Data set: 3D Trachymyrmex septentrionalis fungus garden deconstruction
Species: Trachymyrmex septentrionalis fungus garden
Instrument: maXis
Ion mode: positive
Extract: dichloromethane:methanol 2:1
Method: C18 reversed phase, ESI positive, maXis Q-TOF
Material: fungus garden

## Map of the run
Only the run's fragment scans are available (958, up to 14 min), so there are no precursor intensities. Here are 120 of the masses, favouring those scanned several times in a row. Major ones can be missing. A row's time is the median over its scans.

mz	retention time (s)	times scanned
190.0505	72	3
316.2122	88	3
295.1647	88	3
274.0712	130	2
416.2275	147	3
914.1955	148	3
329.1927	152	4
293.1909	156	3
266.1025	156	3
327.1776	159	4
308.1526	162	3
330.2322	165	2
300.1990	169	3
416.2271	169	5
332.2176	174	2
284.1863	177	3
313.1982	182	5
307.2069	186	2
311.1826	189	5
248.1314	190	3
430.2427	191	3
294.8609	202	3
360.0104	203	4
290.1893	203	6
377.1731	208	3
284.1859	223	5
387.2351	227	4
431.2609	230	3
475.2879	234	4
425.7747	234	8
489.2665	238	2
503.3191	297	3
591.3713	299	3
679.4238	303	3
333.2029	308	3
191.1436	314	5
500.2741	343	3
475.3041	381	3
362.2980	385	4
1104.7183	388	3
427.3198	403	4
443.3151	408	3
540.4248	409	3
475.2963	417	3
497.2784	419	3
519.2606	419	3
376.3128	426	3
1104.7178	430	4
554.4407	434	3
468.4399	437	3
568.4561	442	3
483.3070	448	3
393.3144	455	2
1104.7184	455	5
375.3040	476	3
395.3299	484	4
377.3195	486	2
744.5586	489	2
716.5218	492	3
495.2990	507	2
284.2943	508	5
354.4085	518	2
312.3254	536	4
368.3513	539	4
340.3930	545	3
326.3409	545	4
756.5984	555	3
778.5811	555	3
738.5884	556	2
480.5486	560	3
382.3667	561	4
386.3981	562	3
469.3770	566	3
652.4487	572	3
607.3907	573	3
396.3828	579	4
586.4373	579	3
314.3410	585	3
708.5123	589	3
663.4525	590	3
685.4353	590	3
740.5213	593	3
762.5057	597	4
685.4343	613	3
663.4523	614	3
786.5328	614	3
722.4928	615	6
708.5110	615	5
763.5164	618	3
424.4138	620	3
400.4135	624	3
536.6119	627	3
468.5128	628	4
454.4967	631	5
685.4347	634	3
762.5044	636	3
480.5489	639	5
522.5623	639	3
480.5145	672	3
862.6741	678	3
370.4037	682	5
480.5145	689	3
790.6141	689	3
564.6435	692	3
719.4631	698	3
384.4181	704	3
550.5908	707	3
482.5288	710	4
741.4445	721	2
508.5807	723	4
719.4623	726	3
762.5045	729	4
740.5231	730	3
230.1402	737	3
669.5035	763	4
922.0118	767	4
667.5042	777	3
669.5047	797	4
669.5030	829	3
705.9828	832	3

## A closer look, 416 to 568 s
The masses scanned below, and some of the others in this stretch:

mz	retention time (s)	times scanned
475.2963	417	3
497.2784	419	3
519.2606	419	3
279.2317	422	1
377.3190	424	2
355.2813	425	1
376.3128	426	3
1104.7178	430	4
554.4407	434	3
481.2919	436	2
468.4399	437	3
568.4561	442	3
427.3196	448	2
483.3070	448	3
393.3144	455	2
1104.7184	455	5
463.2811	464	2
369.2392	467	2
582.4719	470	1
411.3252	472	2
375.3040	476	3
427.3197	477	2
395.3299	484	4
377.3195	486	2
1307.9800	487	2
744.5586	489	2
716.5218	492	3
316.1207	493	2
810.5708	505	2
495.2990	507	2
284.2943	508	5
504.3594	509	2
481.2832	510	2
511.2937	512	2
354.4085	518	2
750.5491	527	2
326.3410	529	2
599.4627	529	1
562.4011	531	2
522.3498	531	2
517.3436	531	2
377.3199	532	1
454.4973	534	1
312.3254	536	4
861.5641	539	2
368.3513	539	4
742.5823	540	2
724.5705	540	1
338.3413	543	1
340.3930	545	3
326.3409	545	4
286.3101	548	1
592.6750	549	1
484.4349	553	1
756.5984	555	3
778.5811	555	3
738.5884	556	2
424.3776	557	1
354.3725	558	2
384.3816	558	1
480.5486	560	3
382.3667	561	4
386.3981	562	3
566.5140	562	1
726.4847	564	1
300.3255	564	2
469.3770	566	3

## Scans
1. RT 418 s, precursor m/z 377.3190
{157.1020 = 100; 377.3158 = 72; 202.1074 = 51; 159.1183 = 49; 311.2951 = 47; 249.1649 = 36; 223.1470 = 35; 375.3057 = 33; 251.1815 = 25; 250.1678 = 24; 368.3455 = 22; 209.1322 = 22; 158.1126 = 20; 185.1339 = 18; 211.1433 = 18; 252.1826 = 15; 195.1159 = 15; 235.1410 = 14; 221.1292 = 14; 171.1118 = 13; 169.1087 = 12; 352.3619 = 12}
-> Fragments with one fitting formula: 159.1183 C12H15+, 157.1020 C12H13+.

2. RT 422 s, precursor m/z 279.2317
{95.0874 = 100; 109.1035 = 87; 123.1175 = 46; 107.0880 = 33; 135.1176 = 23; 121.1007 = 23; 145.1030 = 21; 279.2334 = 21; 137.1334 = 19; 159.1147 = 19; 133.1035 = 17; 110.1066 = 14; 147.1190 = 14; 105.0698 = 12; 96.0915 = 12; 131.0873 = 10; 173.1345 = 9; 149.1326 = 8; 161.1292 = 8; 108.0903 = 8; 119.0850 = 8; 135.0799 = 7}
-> Ion formula C18H31O2+; adduct and structure open. A better scan would help confirm this. Some main peaks are unassigned, so the spectrum may be mixed.

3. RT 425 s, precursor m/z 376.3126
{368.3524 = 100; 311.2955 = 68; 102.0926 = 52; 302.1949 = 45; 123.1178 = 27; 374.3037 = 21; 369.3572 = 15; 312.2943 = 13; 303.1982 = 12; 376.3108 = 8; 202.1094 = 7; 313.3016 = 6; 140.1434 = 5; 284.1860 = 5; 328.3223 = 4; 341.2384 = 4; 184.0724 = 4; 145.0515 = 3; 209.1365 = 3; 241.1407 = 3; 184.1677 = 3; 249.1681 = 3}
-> Fragments with one fitting formula: 123.1178 C9H15+, 102.0926 C5H12NO+.

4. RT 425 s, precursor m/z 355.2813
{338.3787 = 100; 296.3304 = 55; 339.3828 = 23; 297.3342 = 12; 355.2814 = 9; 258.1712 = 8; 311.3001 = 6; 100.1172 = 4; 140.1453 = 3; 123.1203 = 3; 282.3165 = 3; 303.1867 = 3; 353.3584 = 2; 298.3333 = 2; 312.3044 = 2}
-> Ion formula probably C21H39O4+. A better scan would help confirm this. Some main peaks are unassigned, so the spectrum may be mixed.

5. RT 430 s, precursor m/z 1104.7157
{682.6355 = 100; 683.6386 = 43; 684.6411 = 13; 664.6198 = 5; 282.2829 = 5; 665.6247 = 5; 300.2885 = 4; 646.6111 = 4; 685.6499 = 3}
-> Tentatively MIPC-D (C24), CCCCCCCCCCCCCCCCCCCCCC(O)C(O)C(=O)NC(COP(=O)(O)OC1C(O)C(O)C(O)C(O)C1OC1OC(CO)C(O)C(O)C1O)C(O)C(O)CCCCCCCCCCCCCC or a related isomer (C54H106NO19P, [M+H]+). Estimated probability 0.52.
Peak assignments:
682.6355 C42H84NO5+
Possible structures for C54H106NO19P [M+H]+ (probability):
MIPC-D (C24), CCCCCCCCCCCCCCCCCCCCCC(O)C(O)C(=O)NC(COP(=O)(O)OC1C(O)C(O)C(O)C(O)C1OC1OC(CO)C(O)C(O)C1O)C(O)C(O)CCCCCCCCCCCCCC: 17%
none of these: 83%

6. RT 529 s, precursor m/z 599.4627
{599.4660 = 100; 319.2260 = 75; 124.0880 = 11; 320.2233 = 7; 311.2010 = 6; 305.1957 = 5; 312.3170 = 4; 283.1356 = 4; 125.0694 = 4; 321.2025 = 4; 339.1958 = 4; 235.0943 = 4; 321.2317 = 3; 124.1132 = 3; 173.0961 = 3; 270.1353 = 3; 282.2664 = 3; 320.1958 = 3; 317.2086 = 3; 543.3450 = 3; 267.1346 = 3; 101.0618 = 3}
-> Likely formula C36H64O5 ([M+Na]+, ion C36H64NaO5+). A better scan would help confirm this. Estimated probability 0.71.
Peak assignments:
173.0961 C12H13O+
235.0943 C11H16NaO4+
317.2086 C18H30NaO3+
599.4660 C36H64NaO5+ (precursor)

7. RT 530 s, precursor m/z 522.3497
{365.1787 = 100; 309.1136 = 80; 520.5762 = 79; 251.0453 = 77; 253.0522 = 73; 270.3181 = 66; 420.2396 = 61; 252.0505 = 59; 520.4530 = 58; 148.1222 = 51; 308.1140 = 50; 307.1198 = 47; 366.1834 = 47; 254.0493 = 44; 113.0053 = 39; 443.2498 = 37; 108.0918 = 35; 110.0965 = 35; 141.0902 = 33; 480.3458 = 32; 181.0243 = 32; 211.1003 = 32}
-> Fragments with one fitting formula: 110.0965 C7H12N+.

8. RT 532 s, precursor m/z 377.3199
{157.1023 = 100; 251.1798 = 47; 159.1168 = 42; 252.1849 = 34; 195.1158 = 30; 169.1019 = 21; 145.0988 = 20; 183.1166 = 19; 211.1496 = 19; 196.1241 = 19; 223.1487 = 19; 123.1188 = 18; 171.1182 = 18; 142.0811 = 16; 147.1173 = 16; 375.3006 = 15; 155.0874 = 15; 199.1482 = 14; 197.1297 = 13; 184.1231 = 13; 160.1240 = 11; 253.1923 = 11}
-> Ion formula probably C28H41+. Estimated probability 0.75.
Peak assignments:
147.1173 C11H15+
157.1023 C12H13+
159.1168 C12H15+
169.1019 C13H13+
171.1182 C13H15+
183.1166 C14H15+
196.1241 C15H16+•
199.1482 C15H19+
211.1496 C16H19+
223.1487 C17H19+
251.1798 C19H23+

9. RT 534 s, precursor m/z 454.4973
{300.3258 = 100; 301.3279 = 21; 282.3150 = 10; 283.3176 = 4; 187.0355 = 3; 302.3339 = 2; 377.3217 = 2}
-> Ion formula probably C30H64NO+. Estimated probability 0.81.
Peak assignments:
282.3150 C19H40N+
300.3258 C19H42NO+

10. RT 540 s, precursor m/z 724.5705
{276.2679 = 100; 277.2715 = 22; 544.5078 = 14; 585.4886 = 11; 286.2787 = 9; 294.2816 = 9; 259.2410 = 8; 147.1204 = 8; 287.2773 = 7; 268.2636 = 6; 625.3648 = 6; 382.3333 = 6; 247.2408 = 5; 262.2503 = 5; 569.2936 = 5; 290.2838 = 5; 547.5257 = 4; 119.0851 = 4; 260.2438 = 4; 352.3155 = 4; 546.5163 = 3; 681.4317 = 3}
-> Likely formula C42H77NO8 ([M+H]+, ion C42H78NO8+). Estimated probability 0.88. Likely class: Sphingolipids.
Peak assignments:
268.2636 C17H34NO+
276.2679 C19H34N+
290.2838 C20H36N+
294.2816 C19H36NO+
382.3333 C23H44NO3+

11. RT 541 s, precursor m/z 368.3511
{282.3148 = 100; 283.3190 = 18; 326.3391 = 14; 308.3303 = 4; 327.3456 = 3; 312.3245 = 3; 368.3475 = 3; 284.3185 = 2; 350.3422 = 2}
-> Ion formula C23H46NO2+; adduct and structure open. A better scan would help confirm this. Estimated probability 0.96.
Peak assignments:
282.3148 C19H40N+ loss of C4H6O2

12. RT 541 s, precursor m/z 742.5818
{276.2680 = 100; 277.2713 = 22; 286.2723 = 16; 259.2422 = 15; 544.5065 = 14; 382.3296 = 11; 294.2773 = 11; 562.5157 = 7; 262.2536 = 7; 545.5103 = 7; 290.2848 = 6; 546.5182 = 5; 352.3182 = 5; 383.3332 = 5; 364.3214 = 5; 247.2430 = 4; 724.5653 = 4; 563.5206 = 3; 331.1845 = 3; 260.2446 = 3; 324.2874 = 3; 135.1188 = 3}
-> Lipid HexCer 36:2;O3 (C42H79NO9, [M+H]+); chains and positions are not fixed. Estimated probability 0.96.
Peak assignments:
259.2422 C19H31+
262.2536 C18H32N+
276.2680 C19H34N+
290.2848 C20H36N+
364.3214 C23H42NO2+

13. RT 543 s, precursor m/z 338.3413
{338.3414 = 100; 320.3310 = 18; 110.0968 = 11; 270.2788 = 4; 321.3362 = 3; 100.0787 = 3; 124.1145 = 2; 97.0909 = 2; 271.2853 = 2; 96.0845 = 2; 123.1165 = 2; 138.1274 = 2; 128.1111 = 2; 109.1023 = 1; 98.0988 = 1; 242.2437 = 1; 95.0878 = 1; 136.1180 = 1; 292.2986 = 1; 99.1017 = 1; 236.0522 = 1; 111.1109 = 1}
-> Ion formula C22H44NO+; adduct and structure open. A better scan would help confirm this. Estimated probability 0.92.
Peak assignments:
109.1023 C8H13+
110.0968 C7H12N+
123.1165 C9H15+
138.1274 C9H16N+
270.2788 C17H36NO+ loss of C5H8
320.3310 C22H42N+ loss of H2O
338.3414 C22H44NO+ (precursor)

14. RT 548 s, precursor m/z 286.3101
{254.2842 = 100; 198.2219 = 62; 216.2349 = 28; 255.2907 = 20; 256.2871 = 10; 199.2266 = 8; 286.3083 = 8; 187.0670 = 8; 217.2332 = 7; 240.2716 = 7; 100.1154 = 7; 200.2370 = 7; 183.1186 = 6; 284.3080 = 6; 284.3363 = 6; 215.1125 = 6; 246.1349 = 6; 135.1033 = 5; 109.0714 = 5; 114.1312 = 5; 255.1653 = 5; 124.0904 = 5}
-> Likely formula C18H39NO ([M+H]+, ion C18H40NO+). A better scan would help confirm this. Estimated probability 0.91.
Peak assignments:
198.2219 C13H28N+ loss of C5H12O
200.2370 C13H30N+ loss of C5H10O
254.2842 C17H36N+ loss of CH4O
286.3083 C18H40NO+ (precursor)

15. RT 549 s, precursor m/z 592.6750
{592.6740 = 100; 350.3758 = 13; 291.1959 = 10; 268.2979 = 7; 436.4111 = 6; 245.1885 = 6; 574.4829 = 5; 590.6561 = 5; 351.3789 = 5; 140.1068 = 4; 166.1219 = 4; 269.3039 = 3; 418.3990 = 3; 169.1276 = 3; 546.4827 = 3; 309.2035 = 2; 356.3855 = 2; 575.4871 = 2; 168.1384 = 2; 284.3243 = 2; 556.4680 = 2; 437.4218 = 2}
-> Ion formula C41H86N+; adduct and structure open. A better scan would help confirm this.

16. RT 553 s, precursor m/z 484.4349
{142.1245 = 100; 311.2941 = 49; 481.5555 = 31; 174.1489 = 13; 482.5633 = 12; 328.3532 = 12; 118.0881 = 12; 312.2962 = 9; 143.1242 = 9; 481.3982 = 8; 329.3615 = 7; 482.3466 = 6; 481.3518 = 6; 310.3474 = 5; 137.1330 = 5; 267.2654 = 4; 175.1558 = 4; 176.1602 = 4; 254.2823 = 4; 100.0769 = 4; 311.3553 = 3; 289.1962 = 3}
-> Ion formula C29H58NO4+; adduct and structure open. Some main peaks are unassigned, so the spectrum may be mixed.

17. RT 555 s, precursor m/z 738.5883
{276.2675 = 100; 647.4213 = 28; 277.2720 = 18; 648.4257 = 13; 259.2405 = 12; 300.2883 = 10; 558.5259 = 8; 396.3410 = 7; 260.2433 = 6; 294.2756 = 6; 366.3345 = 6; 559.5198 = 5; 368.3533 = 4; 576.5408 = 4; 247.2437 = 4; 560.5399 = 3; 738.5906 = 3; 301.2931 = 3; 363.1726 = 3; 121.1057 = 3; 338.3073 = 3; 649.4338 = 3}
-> Ion formula C43H80NO8+; adduct and structure open. A better scan would help confirm this.

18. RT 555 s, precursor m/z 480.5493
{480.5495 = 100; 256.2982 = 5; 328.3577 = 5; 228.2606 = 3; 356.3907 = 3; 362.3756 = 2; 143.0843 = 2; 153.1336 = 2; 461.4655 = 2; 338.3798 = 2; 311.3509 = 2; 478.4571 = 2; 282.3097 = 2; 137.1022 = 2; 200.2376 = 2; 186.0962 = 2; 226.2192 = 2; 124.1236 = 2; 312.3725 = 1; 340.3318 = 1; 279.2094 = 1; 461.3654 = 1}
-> Ion formula probably C33H70N+.

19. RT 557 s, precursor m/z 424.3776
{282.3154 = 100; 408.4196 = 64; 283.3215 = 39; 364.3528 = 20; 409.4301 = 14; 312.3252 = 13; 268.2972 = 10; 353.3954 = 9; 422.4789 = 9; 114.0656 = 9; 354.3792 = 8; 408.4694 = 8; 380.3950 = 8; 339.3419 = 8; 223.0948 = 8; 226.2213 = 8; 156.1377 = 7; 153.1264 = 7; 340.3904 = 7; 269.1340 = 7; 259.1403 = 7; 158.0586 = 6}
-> Ion formula probably C26H50NO3+.

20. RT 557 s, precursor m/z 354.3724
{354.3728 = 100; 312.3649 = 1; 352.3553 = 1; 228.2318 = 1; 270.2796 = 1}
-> Likely formula C23H47NO ([M+H]+, ion C23H48NO+). Estimated probability 0.74.
Peak assignments:
228.2318 C14H30NO+
270.2796 C17H36NO+ loss of C6H12
312.3649 C21H46N+ loss of C2H2O
354.3728 C23H48NO+ (precursor)
Possible structures for C23H47NO [M+H]+ (probability):
N-hexylheptadecanamide, CCCCCCCCCCCCCCCCC(=O)NCCCCCC: 28%
12-methyl-N-(7-methyloctyl)tridecanamide, CC(C)CCCCCCCCCCC(=O)NCCCCCCC(C)C: 18%
N-nonyltetradecanamide, CCCCCCCCCCCCCC(=O)NCCCCCCCCC: 16%
none of these: 38%

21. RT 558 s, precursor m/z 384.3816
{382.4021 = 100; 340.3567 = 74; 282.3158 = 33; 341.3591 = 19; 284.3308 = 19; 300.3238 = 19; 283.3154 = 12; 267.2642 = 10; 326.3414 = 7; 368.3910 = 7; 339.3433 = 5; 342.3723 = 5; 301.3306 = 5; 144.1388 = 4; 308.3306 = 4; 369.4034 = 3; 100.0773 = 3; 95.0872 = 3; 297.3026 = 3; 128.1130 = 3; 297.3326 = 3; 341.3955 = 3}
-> Ion formula probably C24H50NO2+. A better scan would help confirm this.

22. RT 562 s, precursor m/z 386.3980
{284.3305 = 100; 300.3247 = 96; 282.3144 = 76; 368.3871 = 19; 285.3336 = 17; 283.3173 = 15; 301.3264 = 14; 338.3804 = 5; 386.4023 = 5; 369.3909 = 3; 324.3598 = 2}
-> Ion formula probably C24H52NO2+. Another ion of the same compound would help confirm this.

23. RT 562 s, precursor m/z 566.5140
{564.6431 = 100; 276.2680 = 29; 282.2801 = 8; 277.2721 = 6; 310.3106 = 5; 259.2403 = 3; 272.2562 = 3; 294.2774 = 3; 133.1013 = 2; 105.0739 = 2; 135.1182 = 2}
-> Ion formula probably C35H68NO4+. Another ion of the same compound would help confirm this. Some main peaks are unassigned, so the spectrum may be mixed.

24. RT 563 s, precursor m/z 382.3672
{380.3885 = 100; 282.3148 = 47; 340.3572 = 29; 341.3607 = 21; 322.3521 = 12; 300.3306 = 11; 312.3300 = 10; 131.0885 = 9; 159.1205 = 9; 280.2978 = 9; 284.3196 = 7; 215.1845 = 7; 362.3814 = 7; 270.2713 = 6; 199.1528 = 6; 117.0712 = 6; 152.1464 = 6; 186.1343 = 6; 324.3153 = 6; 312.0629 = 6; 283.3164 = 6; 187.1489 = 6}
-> Ion formula probably C24H48NO2+.

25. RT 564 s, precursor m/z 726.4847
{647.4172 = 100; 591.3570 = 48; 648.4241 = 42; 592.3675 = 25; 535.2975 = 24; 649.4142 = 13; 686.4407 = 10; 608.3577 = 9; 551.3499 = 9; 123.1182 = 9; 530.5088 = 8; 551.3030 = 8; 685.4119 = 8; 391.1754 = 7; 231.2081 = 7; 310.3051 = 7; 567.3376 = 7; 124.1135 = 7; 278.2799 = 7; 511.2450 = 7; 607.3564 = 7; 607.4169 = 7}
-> Fragments with one fitting formula: 124.1135 C8H14N+, 123.1182 C9H15+.

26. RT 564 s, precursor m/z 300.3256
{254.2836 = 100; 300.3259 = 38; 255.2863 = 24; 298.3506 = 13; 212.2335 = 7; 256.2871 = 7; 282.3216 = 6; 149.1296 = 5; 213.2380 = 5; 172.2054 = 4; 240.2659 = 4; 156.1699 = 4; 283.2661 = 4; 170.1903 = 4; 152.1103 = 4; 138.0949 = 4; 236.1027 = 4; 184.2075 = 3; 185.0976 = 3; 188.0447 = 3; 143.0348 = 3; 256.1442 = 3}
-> Neutral losses: C2H6O to 254.2836. Candidate ion formulas, none certain: C19H42NO+, score 0.13.

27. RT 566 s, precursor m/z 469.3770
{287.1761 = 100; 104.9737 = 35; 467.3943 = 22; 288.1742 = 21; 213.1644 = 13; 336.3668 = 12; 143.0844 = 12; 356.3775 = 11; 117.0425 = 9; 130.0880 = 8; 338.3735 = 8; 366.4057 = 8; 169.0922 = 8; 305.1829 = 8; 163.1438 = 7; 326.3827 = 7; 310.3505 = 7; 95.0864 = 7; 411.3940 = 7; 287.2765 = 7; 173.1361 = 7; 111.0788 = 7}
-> Fragments with one fitting formula: 163.1438 C7H19N2O2+, 95.0864 C7H11+.

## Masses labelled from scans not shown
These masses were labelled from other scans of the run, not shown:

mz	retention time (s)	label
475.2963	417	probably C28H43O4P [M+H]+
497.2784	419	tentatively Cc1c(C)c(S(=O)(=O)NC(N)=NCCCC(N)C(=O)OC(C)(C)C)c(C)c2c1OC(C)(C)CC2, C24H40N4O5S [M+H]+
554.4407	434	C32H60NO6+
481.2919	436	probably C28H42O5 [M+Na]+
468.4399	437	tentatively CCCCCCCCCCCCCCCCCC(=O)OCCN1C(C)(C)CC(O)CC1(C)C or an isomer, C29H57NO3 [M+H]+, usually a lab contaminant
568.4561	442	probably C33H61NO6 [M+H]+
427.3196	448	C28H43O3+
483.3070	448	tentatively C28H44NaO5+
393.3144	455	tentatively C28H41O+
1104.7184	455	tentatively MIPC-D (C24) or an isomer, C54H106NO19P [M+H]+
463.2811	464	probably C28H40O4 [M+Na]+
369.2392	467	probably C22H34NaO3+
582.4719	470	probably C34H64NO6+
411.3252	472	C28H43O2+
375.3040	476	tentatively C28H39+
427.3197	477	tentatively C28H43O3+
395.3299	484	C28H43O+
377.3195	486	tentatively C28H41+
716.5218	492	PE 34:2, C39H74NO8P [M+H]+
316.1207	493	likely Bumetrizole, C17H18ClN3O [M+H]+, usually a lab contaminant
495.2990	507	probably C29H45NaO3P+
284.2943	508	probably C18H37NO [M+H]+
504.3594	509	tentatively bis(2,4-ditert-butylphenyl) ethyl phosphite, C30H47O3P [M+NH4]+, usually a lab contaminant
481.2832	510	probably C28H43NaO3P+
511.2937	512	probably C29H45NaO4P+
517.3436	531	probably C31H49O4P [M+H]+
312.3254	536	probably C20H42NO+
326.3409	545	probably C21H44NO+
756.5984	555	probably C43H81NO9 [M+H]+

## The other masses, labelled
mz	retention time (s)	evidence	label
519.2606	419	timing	probably [M+Na]+ of the molecule that gives 497.2784 (C24H40N4O5S)
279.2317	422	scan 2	probably C18H31O2+ (the spectrum may be mixed)
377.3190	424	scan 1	unlabelled
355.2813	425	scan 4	tentatively C21H39O4+ (the spectrum may be mixed)
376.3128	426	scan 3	unlabelled
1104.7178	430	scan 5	tentatively MIPC-D (C24) or an isomer, C54H106NO19P [M+H]+
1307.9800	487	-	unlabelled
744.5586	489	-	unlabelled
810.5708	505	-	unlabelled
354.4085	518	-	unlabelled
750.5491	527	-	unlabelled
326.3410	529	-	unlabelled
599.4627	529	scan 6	probably C36H64O5 [M+Na]+
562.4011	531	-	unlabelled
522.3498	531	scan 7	unlabelled
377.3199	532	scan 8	tentatively C28H41+
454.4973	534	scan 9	tentatively C30H64NO+
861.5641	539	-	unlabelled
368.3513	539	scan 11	probably C23H46NO2+
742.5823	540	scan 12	HexCer 36:2;O3, C42H79NO9 [M+H]+
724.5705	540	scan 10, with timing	probably [M+H-H2O]+ of the molecule that gives 742.5823 (HexCer 36:2;O3)
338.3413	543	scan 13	probably C22H44NO+
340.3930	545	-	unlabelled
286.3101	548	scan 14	probably C18H39NO [M+H]+
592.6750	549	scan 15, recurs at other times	probably C41H86N+ (perhaps background, or a peak's tail)
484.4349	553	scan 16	probably C29H58NO4+ (the spectrum may be mixed)
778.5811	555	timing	probably [M+Na]+ of the molecule that gives 756.5984 (C43H81NO9)
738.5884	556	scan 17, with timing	probably [M+H-H2O]+ of the molecule that gives 756.5984 (C43H81NO9)
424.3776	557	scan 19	tentatively C26H50NO3+
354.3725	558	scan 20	probably C23H47NO [M+H]+
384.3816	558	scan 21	tentatively C24H50NO2+
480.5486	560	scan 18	tentatively C33H70N+
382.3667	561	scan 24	tentatively C24H48NO2+
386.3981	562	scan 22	tentatively C24H52NO2+
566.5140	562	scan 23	tentatively C35H68NO4+ (the spectrum may be mixed)
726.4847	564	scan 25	unlabelled
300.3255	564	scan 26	unlabelled
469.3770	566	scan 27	unlabelled

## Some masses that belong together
- At 419 s, 2 masses probably come from one molecule, tentatively Cc1c(C)c(S(=O)(=O)NC(N)=NCCCC(N)C(=O)OC(C)(C)C)c(C)c2c1OC(C)(C)CC2 (C24H40N4O5S): 497.2784 [M+H]+ and 519.2606 [M+Na]+.
- At 540 s, 2 masses probably come from one molecule, HexCer 36:2;O3 (C42H79NO9): 742.5823 [M+H]+ and 724.5705 [M+H-H2O]+.
- At 555 s, 3 masses probably come from one molecule, C43H81NO9: 756.5984 [M+H]+, 778.5811 [M+Na]+ and 738.5884 [M+H-H2O]+.